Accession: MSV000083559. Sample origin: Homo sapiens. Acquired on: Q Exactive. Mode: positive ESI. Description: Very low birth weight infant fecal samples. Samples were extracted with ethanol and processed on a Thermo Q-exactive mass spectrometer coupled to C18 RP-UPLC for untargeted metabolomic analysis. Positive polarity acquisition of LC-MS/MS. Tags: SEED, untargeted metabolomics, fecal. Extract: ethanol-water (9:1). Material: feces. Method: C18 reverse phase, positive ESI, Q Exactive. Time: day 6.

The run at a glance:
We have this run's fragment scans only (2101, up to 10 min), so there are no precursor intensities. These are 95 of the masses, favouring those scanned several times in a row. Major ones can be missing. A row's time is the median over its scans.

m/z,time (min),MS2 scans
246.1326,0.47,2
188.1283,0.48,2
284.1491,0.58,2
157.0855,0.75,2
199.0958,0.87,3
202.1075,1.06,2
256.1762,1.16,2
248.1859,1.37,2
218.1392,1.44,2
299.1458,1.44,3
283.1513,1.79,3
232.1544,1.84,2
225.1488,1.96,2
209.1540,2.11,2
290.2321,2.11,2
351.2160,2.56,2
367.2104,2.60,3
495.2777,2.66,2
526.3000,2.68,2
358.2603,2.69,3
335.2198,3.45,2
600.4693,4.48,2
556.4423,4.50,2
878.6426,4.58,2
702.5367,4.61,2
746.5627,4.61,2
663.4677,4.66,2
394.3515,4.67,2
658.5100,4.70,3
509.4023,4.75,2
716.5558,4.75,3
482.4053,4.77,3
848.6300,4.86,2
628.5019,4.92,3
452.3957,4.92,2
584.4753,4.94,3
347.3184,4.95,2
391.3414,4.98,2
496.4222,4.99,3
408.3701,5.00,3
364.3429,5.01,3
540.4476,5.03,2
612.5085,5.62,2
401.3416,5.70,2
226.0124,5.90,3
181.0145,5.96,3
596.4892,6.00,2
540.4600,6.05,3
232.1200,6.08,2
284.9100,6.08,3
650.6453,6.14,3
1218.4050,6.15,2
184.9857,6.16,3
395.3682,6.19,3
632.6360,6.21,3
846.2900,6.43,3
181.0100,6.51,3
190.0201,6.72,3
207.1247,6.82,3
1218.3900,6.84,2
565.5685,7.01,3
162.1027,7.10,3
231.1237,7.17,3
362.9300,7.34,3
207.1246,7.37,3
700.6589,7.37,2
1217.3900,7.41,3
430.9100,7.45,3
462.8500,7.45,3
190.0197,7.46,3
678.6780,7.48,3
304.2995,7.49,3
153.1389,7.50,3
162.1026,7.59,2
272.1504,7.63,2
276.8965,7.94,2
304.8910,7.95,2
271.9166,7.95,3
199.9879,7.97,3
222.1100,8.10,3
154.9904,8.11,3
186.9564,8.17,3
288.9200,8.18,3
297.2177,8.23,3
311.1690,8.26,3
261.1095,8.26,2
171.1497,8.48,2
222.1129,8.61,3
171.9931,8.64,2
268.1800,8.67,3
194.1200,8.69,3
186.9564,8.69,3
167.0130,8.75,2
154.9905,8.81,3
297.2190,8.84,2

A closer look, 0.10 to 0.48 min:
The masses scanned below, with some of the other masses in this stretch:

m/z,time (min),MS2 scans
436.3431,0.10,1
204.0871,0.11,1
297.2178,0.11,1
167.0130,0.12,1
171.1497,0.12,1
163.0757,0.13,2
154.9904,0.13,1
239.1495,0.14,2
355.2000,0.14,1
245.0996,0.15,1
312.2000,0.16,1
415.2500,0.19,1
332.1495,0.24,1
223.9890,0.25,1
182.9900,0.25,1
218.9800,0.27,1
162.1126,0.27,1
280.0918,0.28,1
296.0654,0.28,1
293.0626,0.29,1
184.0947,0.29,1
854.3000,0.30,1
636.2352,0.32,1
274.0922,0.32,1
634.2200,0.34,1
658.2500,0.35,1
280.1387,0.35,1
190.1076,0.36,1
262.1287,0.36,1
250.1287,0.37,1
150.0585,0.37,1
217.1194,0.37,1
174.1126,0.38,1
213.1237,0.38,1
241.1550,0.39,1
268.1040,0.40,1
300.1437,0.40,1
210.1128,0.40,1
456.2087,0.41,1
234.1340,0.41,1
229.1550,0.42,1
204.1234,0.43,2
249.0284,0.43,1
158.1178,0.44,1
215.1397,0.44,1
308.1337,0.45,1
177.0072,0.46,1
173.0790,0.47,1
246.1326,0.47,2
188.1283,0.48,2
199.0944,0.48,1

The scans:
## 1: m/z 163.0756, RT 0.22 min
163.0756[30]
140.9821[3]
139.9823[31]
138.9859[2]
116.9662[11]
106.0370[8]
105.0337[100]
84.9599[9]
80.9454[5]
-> Composition C10H11O2+; not identified further. May be an in-source fragment. Confidence 1.00.
Peak formulas, by exact mass: 163.0756 = precursor; 105.0337 = C7H5O+ (loss of C3H6O)

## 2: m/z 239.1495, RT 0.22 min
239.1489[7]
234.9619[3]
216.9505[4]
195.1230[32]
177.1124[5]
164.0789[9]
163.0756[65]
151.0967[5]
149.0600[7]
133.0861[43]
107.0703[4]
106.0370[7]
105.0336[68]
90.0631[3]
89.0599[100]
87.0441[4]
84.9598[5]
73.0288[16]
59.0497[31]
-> Composition C10H23O6+; not identified further. Confidence 0.97. Likely class: Organooxygen compounds. May be an in-source fragment.
Peak formulas, by exact mass: 239.1489 = precursor; 195.1230 = C8H19O5+ (loss of C2H4O); 177.1124 = C8H17O4+ (loss of C2H6O2); 151.0967 = C6H15O4+ (loss of C4H8O2); 133.0861 = C6H13O3+; 105.0336 = C7H5O+; 89.0599 = C4H9O2+; 87.0441 = C4H7O2+; 73.0288 = C3H5O2+; 59.0497 = C3H7O+

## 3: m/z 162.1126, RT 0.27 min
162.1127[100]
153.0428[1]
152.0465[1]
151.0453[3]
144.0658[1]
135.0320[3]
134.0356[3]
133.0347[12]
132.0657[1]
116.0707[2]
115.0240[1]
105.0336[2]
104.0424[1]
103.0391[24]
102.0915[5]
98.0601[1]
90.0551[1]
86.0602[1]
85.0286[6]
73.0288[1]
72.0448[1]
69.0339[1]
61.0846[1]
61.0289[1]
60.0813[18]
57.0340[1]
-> Composition C7H16NO3+; not identified further. Confidence 1.00. Likely class: Organonitrogen compounds.
Peak formulas, by exact mass: 162.1127 = precursor; 116.0707 = C5H10NO2+ (loss of C2H6O); 103.0391 = C4H7O3+ (loss of C3H9N); 102.0915 = C5H12NO+ (loss of C2H4O2); 98.0601 = C5H8NO+; 85.0286 = C4H5O2+; 60.0813 = C3H10N+

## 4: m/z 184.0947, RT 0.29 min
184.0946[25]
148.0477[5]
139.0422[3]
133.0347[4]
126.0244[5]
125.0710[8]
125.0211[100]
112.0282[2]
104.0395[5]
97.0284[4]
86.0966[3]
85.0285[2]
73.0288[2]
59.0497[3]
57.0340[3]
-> [M+Na]+ of C7H15NO3, probably Carnitine, C[N+](C)(C)CC(O)CC(=O)O. Confidence 0.75.
Ranked candidates: Carnitine, C[N+](C)(C)CC(O)CC(=O)O as [M+Na]+ 75%; C[N+](C)(C)C(CO)CC(=O)[O-] as [M+Na]+ (in silico) 3%; none of these 22%
Peak formulas, by exact mass: 184.0946 = precursor; 125.0211 = C4H6NaO3+ (loss of C3H9N)

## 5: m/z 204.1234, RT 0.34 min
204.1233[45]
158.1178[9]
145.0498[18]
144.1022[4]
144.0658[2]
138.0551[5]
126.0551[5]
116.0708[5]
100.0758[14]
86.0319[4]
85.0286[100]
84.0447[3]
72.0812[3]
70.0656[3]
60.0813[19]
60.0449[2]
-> Composition C9H18NO4+; not identified further. Confidence 1.00.
Peak formulas, by exact mass: 204.1233 = precursor; 158.1178 = C8H16NO2+ (loss of CH2O2); 145.0498 = C6H9O4+ (loss of C3H9N); 138.0551 = C7H8NO2+; 126.0551 = C6H8NO2+; 116.0708 = C5H10NO2+ (loss of C4H8O2); 100.0758 = C5H10NO+; 85.0286 = C4H5O2+; 60.0813 = C3H10N+

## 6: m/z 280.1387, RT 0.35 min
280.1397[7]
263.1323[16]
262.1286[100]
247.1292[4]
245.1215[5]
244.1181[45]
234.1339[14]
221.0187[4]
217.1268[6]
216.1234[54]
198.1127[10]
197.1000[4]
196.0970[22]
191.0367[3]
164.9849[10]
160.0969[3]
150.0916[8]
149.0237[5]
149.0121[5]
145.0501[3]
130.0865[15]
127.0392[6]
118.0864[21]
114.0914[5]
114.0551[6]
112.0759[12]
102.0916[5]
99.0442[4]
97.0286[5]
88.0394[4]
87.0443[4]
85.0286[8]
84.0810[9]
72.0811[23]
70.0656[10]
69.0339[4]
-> Composition C11H22NO7+; not identified further. Another ion of the same compound would help confirm this. Confidence 0.96.
Peak formulas, by exact mass: 280.1397 = precursor; 262.1286 = C11H20NO6+ (loss of H2O); 244.1181 = C11H18NO5+ (loss of 2 H2O); 234.1339 = C10H20NO5+ (loss of CH2O2); 216.1234 = C10H18NO4+ (loss of CH2O2 + H2O); 198.1127 = C10H16NO3+; 196.0970 = C10H14NO3+; 150.0916 = C9H12NO+; 149.0237 = C8H5O3+; 130.0865 = C6H12NO2+; 127.0392 = C6H7O3+; 118.0864 = C5H12NO2+; 114.0914 = C6H12NO+; 114.0551 = C5H8NO2+; 112.0759 = C6H10NO+; 102.0916 = C5H12NO+; 99.0442 = C5H7O2+; 97.0286 = C5H5O2+; 87.0443 = C4H7O2+; 85.0286 = C4H5O2+; 84.0810 = C5H10N+; 72.0811 = C4H10N+; 70.0656 = C4H8N+

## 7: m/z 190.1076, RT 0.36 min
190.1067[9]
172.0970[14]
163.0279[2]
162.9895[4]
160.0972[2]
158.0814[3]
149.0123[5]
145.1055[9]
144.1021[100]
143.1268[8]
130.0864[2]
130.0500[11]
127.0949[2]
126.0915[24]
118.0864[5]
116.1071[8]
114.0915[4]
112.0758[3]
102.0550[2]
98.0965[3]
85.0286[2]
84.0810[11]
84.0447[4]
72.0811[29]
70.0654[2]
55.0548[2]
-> Composition C8H16NO4+; not identified further. Confidence 1.00. Likely class: Carboxylic acids and derivatives.
Peak formulas, by exact mass: 190.1067 = precursor; 172.0970 = C8H14NO3+ (loss of H2O); 144.1021 = C7H14NO2+ (loss of CH2O2); 130.0500 = C5H8NO3+ (loss of C3H8O); 126.0915 = C7H12NO+ (loss of CH2O2 + H2O); 118.0864 = C5H12NO2+ (loss of C3H4O2); 116.1071 = C6H14NO+ (loss of C2H2O3); 114.0915 = C6H12NO+ (loss of C2H4O3); 84.0810 = C5H10N+; 84.0447 = C4H6NO+; 72.0811 = C4H10N+

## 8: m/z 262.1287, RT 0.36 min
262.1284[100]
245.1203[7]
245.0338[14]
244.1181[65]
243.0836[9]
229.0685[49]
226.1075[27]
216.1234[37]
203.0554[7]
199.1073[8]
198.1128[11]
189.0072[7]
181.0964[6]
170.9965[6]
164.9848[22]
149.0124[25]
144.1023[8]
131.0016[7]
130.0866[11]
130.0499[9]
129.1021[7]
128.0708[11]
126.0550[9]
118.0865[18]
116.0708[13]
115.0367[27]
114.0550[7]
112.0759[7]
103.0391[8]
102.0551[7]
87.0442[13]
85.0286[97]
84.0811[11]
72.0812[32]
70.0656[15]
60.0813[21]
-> CAR 4:1;O2, C11H19NO6, [M+H]+; acylcarnitine by its class-specific fragments.
Peak formulas, by exact mass: 262.1284 = precursor; 244.1181 = C11H18NO5+ (loss of H2O); 226.1075 = C11H16NO4+ (loss of 2 H2O); 216.1234 = C10H18NO4+ (loss of CH2O2); 203.0554 = C8H11O6+ (loss of C3H9N); 198.1128 = C10H16NO3+ (loss of CH2O2 + H2O); 144.1023 = C7H14NO2+; 130.0866 = C6H12NO2+; 130.0499 = C5H8NO3+; 128.0708 = C6H10NO2+; 126.0550 = C6H8NO2+; 118.0865 = C5H12NO2+; 116.0708 = C5H10NO2+; 114.0550 = C5H8NO2+; 112.0759 = C6H10NO+; 103.0391 = C4H7O3+; 102.0551 = C4H8NO2+; 87.0442 = C4H7O2+; 85.0286 = C4H5O2+; 84.0811 = C5H10N+; 72.0812 = C4H10N+; 70.0656 = C4H8N+; 60.0813 = C3H10N+

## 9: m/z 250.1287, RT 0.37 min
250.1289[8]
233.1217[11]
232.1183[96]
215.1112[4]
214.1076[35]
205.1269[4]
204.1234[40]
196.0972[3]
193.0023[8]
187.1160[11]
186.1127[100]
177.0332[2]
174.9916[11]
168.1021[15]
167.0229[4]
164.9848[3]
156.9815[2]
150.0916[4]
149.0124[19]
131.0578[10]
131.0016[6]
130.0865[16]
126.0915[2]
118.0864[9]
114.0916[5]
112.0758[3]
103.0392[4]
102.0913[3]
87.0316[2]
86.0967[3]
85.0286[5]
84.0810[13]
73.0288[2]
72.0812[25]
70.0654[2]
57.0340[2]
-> C10H20NO6+; most likely C10H19NO6 as [M+H]+. No structure assigned. Confidence 0.98. Likely class: Carboxylic acids and derivatives.
Ranked candidates for C10H19NO6 [M+H]+: CC(C)C(NCC1(O)OCC(O)C1O)C(=O)O (in silico) 14%; CC(C)C(NCC(=O)C(O)C(O)CO)C(=O)O 13%; O=C(O)CCCCNCC1(O)OCC(O)C1O 4%; none of these 69%
Peak formulas, by exact mass: 250.1289 = precursor; 232.1183 = C10H18NO5+ (loss of H2O); 214.1076 = C10H16NO4+ (loss of 2 H2O); 204.1234 = C9H18NO4+ (loss of CH2O2); 186.1127 = C9H16NO3+ (loss of CH2O2 + H2O); 168.1021 = C9H14NO2+; 130.0865 = C6H12NO2+; 118.0864 = C5H12NO2+; 114.0916 = C6H12NO+; 103.0392 = C4H7O3+; 85.0286 = C4H5O2+; 84.0810 = C5H10N+; 72.0812 = C4H10N+

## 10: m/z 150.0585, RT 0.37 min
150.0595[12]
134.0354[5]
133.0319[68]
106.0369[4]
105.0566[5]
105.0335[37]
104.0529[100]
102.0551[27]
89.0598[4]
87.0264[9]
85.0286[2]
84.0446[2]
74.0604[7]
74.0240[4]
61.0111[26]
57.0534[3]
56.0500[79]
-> Putatively Methionine (C5H11NO2S, [M+H]+): CSCCC(N)C(=O)O. Belongs to Organic acids and derivatives > Carboxylic acids and derivatives.
Peak formulas, by exact mass: 150.0595 = precursor; 133.0319 = C5H9O2S+ (loss of NH3); 104.0529 = C4H10NS+ (loss of CH2O2); 102.0551 = C4H8NO2+ (loss of CH4S); 87.0264 = C4H7S+ (loss of CH5NO2); 85.0286 = C4H5O2+; 84.0446 = C4H6NO+; 74.0604 = C3H8NO+ (loss of C2H4OS); 74.0240 = C2H4NO2+ (loss of C3H8S); 61.0111 = C2H5S+ (loss of C3H7NO2); 56.0500 = C3H6N+ (loss of C2H6O2S)

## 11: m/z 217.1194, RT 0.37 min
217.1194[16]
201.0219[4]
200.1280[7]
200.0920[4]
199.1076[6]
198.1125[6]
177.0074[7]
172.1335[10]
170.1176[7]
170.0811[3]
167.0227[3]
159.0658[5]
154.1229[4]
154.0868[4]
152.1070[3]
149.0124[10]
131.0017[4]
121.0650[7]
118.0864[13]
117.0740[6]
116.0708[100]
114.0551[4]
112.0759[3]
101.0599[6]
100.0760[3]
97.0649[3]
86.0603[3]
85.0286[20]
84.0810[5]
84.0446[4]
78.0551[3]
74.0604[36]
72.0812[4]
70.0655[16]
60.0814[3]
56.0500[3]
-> C9H17N2O4+; most likely C9H16N2O4 as [M+H]+. No structure assigned. Confidence 0.83. Likely class: Carboxylic acids and derivatives.
Peak formulas, by exact mass: 217.1194 = precursor; 200.0920 = C9H14NO4+ (loss of NH3); 199.1076 = C9H15N2O3+ (loss of H2O); 159.0658 = C7H11O4+ (loss of C2H6N2); 154.0868 = C8H12NO2+ (loss of CH5NO2); 121.0650 = C8H9O+; 118.0864 = C5H12NO2+ (loss of C4H5NO2); 116.0708 = C5H10NO2+; 101.0599 = C5H9O2+; 85.0286 = C4H5O2+; 84.0810 = C5H10N+; 74.0604 = C3H8NO+; 70.0655 = C4H8N+

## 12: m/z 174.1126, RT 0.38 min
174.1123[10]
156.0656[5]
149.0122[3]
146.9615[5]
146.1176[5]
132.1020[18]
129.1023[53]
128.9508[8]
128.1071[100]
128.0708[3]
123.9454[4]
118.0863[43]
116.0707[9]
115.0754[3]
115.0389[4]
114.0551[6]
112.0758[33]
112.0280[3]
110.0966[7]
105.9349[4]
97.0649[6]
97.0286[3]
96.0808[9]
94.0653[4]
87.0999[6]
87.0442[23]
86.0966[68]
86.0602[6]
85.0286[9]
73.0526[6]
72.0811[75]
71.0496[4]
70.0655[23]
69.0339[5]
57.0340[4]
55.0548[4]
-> C8H16NO3+; most likely C8H15NO3 as [M+H]+. No structure assigned. Confidence 0.94. Likely class: Carboxylic acids and derivatives.
Peak formulas, by exact mass: 174.1123 = precursor; 146.1176 = C7H16NO2+ (loss of CO); 132.1020 = C6H14NO2+ (loss of C2H2O); 128.1071 = C7H14NO+ (loss of CH2O2); 118.0863 = C5H12NO2+ (loss of C3H4O); 116.0707 = C5H10NO2+ (loss of C3H6O); 115.0389 = C5H7O3+ (loss of C3H9N); 114.0551 = C5H8NO2+ (loss of C3H8O); 112.0758 = C6H10NO+ (loss of C2H6O2); 110.0966 = C7H12N+ (loss of CH2O2 + H2O); 97.0649 = C6H9O+ (loss of C2H7NO2); 96.0808 = C6H10N+ (loss of C2H6O3); 87.0442 = C4H7O2+ (loss of C4H9NO); 86.0966 = C5H12N+ (loss of C3H4O3); 86.0602 = C4H8NO+ (loss of C4H8O2); 85.0286 = C4H5O2+ (loss of C4H11NO); 72.0811 = C4H10N+; 71.0496 = C4H7O+; 70.0655 = C4H8N+; 69.0339 = C4H5O+

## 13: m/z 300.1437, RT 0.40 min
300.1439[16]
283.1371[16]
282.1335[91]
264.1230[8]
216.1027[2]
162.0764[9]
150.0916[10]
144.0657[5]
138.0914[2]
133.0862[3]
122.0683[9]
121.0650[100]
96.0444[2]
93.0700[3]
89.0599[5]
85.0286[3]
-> C14H22NO6+; most likely C14H21NO6 as [M+H]+. No structure assigned. Confidence 0.99.
Ranked candidates for C14H21NO6 [M+H]+: Oc1ccc(CCNCC2(O)OCC(O)C(O)C2O)cc1 (in silico) 6%; OCC1OC(O)(CNCCc2ccc(O)cc2)C(O)C1O (in silico) 5%; none of these 89%
Peak formulas, by exact mass: 300.1439 = precursor; 282.1335 = C14H20NO5+ (loss of H2O); 264.1230 = C14H18NO4+ (loss of 2 H2O); 162.0764 = C6H12NO4+; 150.0916 = C9H12NO+; 144.0657 = C6H10NO3+; 121.0650 = C8H9O+; 89.0599 = C4H9O2+

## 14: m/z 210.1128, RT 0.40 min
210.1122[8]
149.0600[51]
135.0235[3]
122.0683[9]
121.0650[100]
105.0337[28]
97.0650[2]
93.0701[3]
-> Composition C11H16NO3+; not identified further. Confidence 1.00.
Peak formulas, by exact mass: 210.1122 = precursor; 149.0600 = C9H9O2+ (loss of C2H7NO); 121.0650 = C8H9O+ (loss of C3H7NO2); 105.0337 = C7H5O+

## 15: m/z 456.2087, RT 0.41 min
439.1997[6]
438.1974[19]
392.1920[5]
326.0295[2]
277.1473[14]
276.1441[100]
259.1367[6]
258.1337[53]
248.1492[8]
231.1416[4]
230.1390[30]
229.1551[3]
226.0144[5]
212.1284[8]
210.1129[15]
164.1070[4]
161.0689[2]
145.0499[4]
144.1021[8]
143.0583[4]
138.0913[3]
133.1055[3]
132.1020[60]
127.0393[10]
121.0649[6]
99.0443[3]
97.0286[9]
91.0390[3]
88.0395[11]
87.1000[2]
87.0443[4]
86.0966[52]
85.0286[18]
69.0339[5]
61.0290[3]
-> C18H34NO12+; most likely C18H33NO12 as [M+H]+. No structure assigned. Confidence 0.97.
Ranked candidates for C18H33NO12 [M+H]+: CC(C)CC(NCC1(O)OCC(O)C(OC2OC(CO)C(O)C(O)C2O)C1O)C(=O)O 23%; CC(C)CC(NCC1(O)OC(CO)C(OC2OC(CO)C(O)C(O)C2O)C1O)C(=O)O 13%; none of these 64%
Peak formulas, by exact mass: 438.1974 = C18H32NO11+ (loss of H2O); 392.1920 = C17H30NO9+ (loss of CH2O2 + H2O); 276.1441 = C12H22NO6+; 258.1337 = C12H20NO5+; 248.1492 = C11H22NO5+; 230.1390 = C11H20NO4+; 212.1284 = C11H18NO3+; 210.1129 = C11H16NO3+; 164.1070 = C10H14NO+; 145.0499 = C6H9O4+; 144.1021 = C7H14NO2+; 132.1020 = C6H14NO2+; 127.0393 = C6H7O3+; 121.0649 = C8H9O+; 97.0286 = C5H5O2+; 88.0395 = C3H6NO2+; 86.0966 = C5H12N+; 85.0286 = C4H5O2+; 69.0339 = C4H5O+

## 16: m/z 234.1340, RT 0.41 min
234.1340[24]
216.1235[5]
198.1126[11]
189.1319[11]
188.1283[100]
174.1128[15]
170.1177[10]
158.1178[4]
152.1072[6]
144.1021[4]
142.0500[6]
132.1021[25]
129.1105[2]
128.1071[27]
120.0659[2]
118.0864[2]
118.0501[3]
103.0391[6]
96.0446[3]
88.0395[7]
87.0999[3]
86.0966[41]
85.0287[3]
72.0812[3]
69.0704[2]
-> C10H20NO5+; most likely C10H19NO5 as [M+H]+. No structure assigned. Confidence 0.96.
Ranked candidates for C10H19NO5 [M+H]+: CC(C)CC(NCC(O)CC(=O)O)C(=O)O (in silico) 16%; CC(C)CC(NCCC(O)C(=O)O)C(=O)O 11%; none of these 73%
Peak formulas, by exact mass: 234.1340 = precursor; 216.1235 = C10H18NO4+ (loss of H2O); 198.1126 = C10H16NO3+ (loss of 2 H2O); 188.1283 = C9H18NO3+ (loss of CH2O2); 174.1128 = C8H16NO3+ (loss of C2H4O2); 170.1177 = C9H16NO2+ (loss of CH2O2 + H2O); 152.1072 = C9H14NO+; 144.1021 = C7H14NO2+ (loss of C3H6O3); 132.1021 = C6H14NO2+; 128.1071 = C7H14NO+; 103.0391 = C4H7O3+; 88.0395 = C3H6NO2+; 86.0966 = C5H12N+

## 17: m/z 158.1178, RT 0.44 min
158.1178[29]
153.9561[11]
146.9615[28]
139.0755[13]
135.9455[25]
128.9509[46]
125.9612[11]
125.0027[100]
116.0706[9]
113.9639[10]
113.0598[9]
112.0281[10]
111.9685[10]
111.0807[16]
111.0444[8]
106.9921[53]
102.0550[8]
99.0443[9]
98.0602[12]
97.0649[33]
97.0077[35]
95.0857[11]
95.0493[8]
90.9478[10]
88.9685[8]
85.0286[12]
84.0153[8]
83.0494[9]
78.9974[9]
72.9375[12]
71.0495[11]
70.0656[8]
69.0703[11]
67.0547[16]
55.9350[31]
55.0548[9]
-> Composition C8H16NO2+; not identified further. This scan alone may not settle the call. Some main peaks are unassigned, so the spectrum may be mixed.

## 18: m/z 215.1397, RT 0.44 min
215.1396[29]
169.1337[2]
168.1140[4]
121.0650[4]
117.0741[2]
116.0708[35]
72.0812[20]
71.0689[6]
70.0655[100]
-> C10H19N2O3+; most likely C10H18N2O3 as [M+H]+. No structure assigned. Confidence 0.98. Likely class: Carboxylic acids and derivatives.
Peak formulas, by exact mass: 215.1396 = precursor; 121.0650 = C8H9O+; 116.0708 = C5H10NO2+ (loss of C5H9NO); 72.0812 = C4H10N+; 70.0655 = C4H8N+

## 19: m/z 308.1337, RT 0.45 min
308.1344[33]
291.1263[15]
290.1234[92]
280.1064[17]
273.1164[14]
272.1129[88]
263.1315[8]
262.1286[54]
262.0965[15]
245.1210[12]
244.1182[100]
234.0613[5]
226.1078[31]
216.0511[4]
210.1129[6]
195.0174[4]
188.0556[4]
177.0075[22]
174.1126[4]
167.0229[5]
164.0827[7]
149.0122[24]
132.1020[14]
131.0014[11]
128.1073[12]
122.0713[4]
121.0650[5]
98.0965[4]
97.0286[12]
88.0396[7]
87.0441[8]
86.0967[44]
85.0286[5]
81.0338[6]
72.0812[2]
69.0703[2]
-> C12H22NO8+; most likely C12H21NO8 as [M+H]+. No structure assigned. Confidence 0.96. Likely class: Carboxylic acids and derivatives.
Ranked candidates for C12H21NO8 [M+H]+: CC(C)CC(NC(=O)C1OC(O)C(O)C(O)C1O)C(=O)O (in silico) 10%; none of these 90%
Peak formulas, by exact mass: 308.1344 = precursor; 290.1234 = C12H20NO7+ (loss of H2O); 272.1129 = C12H18NO6+ (loss of 2 H2O); 262.1286 = C11H20NO6+ (loss of CH2O2); 244.1182 = C11H18NO5+ (loss of CH2O2 + H2O); 234.0613 = C8H12NO7+ (loss of C4H10O); 226.1078 = C11H16NO4+; 210.1129 = C11H16NO3+; 132.1020 = C6H14NO2+; 128.1073 = C7H14NO+; 121.0650 = C8H9O+; 97.0286 = C5H5O2+; 88.0396 = C3H6NO2+; 87.0441 = C4H7O2+; 86.0967 = C5H12N+; 85.0286 = C4H5O2+; 81.0338 = C5H5O+

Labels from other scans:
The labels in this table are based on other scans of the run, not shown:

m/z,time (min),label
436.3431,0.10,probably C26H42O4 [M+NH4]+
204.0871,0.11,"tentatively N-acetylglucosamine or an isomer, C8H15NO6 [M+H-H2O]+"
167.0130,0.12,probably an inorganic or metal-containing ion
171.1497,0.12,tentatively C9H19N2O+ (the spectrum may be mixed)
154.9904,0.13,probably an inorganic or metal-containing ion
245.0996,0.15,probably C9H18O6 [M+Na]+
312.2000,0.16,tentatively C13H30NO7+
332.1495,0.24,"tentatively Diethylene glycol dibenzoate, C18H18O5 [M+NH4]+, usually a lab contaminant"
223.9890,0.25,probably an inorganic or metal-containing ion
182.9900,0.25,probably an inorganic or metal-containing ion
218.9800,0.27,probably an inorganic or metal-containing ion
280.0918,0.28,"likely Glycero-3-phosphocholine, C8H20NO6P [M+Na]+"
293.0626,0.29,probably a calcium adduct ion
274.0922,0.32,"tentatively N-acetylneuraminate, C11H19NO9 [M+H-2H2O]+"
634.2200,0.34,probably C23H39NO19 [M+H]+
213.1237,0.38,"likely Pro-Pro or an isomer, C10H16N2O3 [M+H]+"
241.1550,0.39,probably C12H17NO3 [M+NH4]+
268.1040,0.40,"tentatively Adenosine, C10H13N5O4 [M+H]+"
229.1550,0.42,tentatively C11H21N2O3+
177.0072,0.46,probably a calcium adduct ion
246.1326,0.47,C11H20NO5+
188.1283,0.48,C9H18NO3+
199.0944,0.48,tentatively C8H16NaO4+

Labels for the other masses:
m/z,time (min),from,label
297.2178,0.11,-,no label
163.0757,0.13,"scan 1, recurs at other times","C10H11O2+ (perhaps background, or a peak's tail)"
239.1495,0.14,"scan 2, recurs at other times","C10H23O6+ (perhaps background, or a peak's tail)"
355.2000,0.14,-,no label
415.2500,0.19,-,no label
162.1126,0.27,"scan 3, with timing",probably [M+H]+ of the molecule that gives 184.0947 (likely Carnitine)
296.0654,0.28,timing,probably [M+K]+ of the molecule that gives 280.0918 (likely Glycero-3-phosphocholine)
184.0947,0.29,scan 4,"likely Carnitine, C7H15NO3 [M+Na]+"
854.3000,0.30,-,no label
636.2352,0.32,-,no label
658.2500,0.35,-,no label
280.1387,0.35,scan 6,probably C11H22NO7+
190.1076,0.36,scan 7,C8H16NO4+
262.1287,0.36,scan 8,"CAR 4:1;O2, C11H19NO6 [M+H]+"
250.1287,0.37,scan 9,probably C10H19NO6 [M+H]+
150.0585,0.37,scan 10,"putatively Methionine, C5H11NO2S [M+H]+"
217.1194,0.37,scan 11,probably C9H16N2O4 [M+H]+
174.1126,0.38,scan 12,probably C8H15NO3 [M+H]+
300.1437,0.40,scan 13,probably C14H21NO6 [M+H]+
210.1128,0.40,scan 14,C11H16NO3+
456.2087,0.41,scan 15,probably C18H33NO12 [M+H]+
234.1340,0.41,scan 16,probably C10H19NO5 [M+H]+
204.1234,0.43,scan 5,C9H18NO4+
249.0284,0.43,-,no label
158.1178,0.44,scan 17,probably C8H16NO2+ (the spectrum may be mixed)
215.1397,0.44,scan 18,probably C10H18N2O3 [M+H]+
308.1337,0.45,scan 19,probably C12H21NO8 [M+H]+
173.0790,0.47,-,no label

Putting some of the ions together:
- At 0.28 min, 2 masses probably come from one molecule, likely Glycero-3-phosphocholine (C8H20NO6P): 280.0918 [M+Na]+ and 296.0654 [M+K]+.
- At 0.29 min, 2 masses probably come from one molecule, likely Carnitine (C7H15NO3): 184.0947 [M+Na]+ and 162.1126 [M+H]+.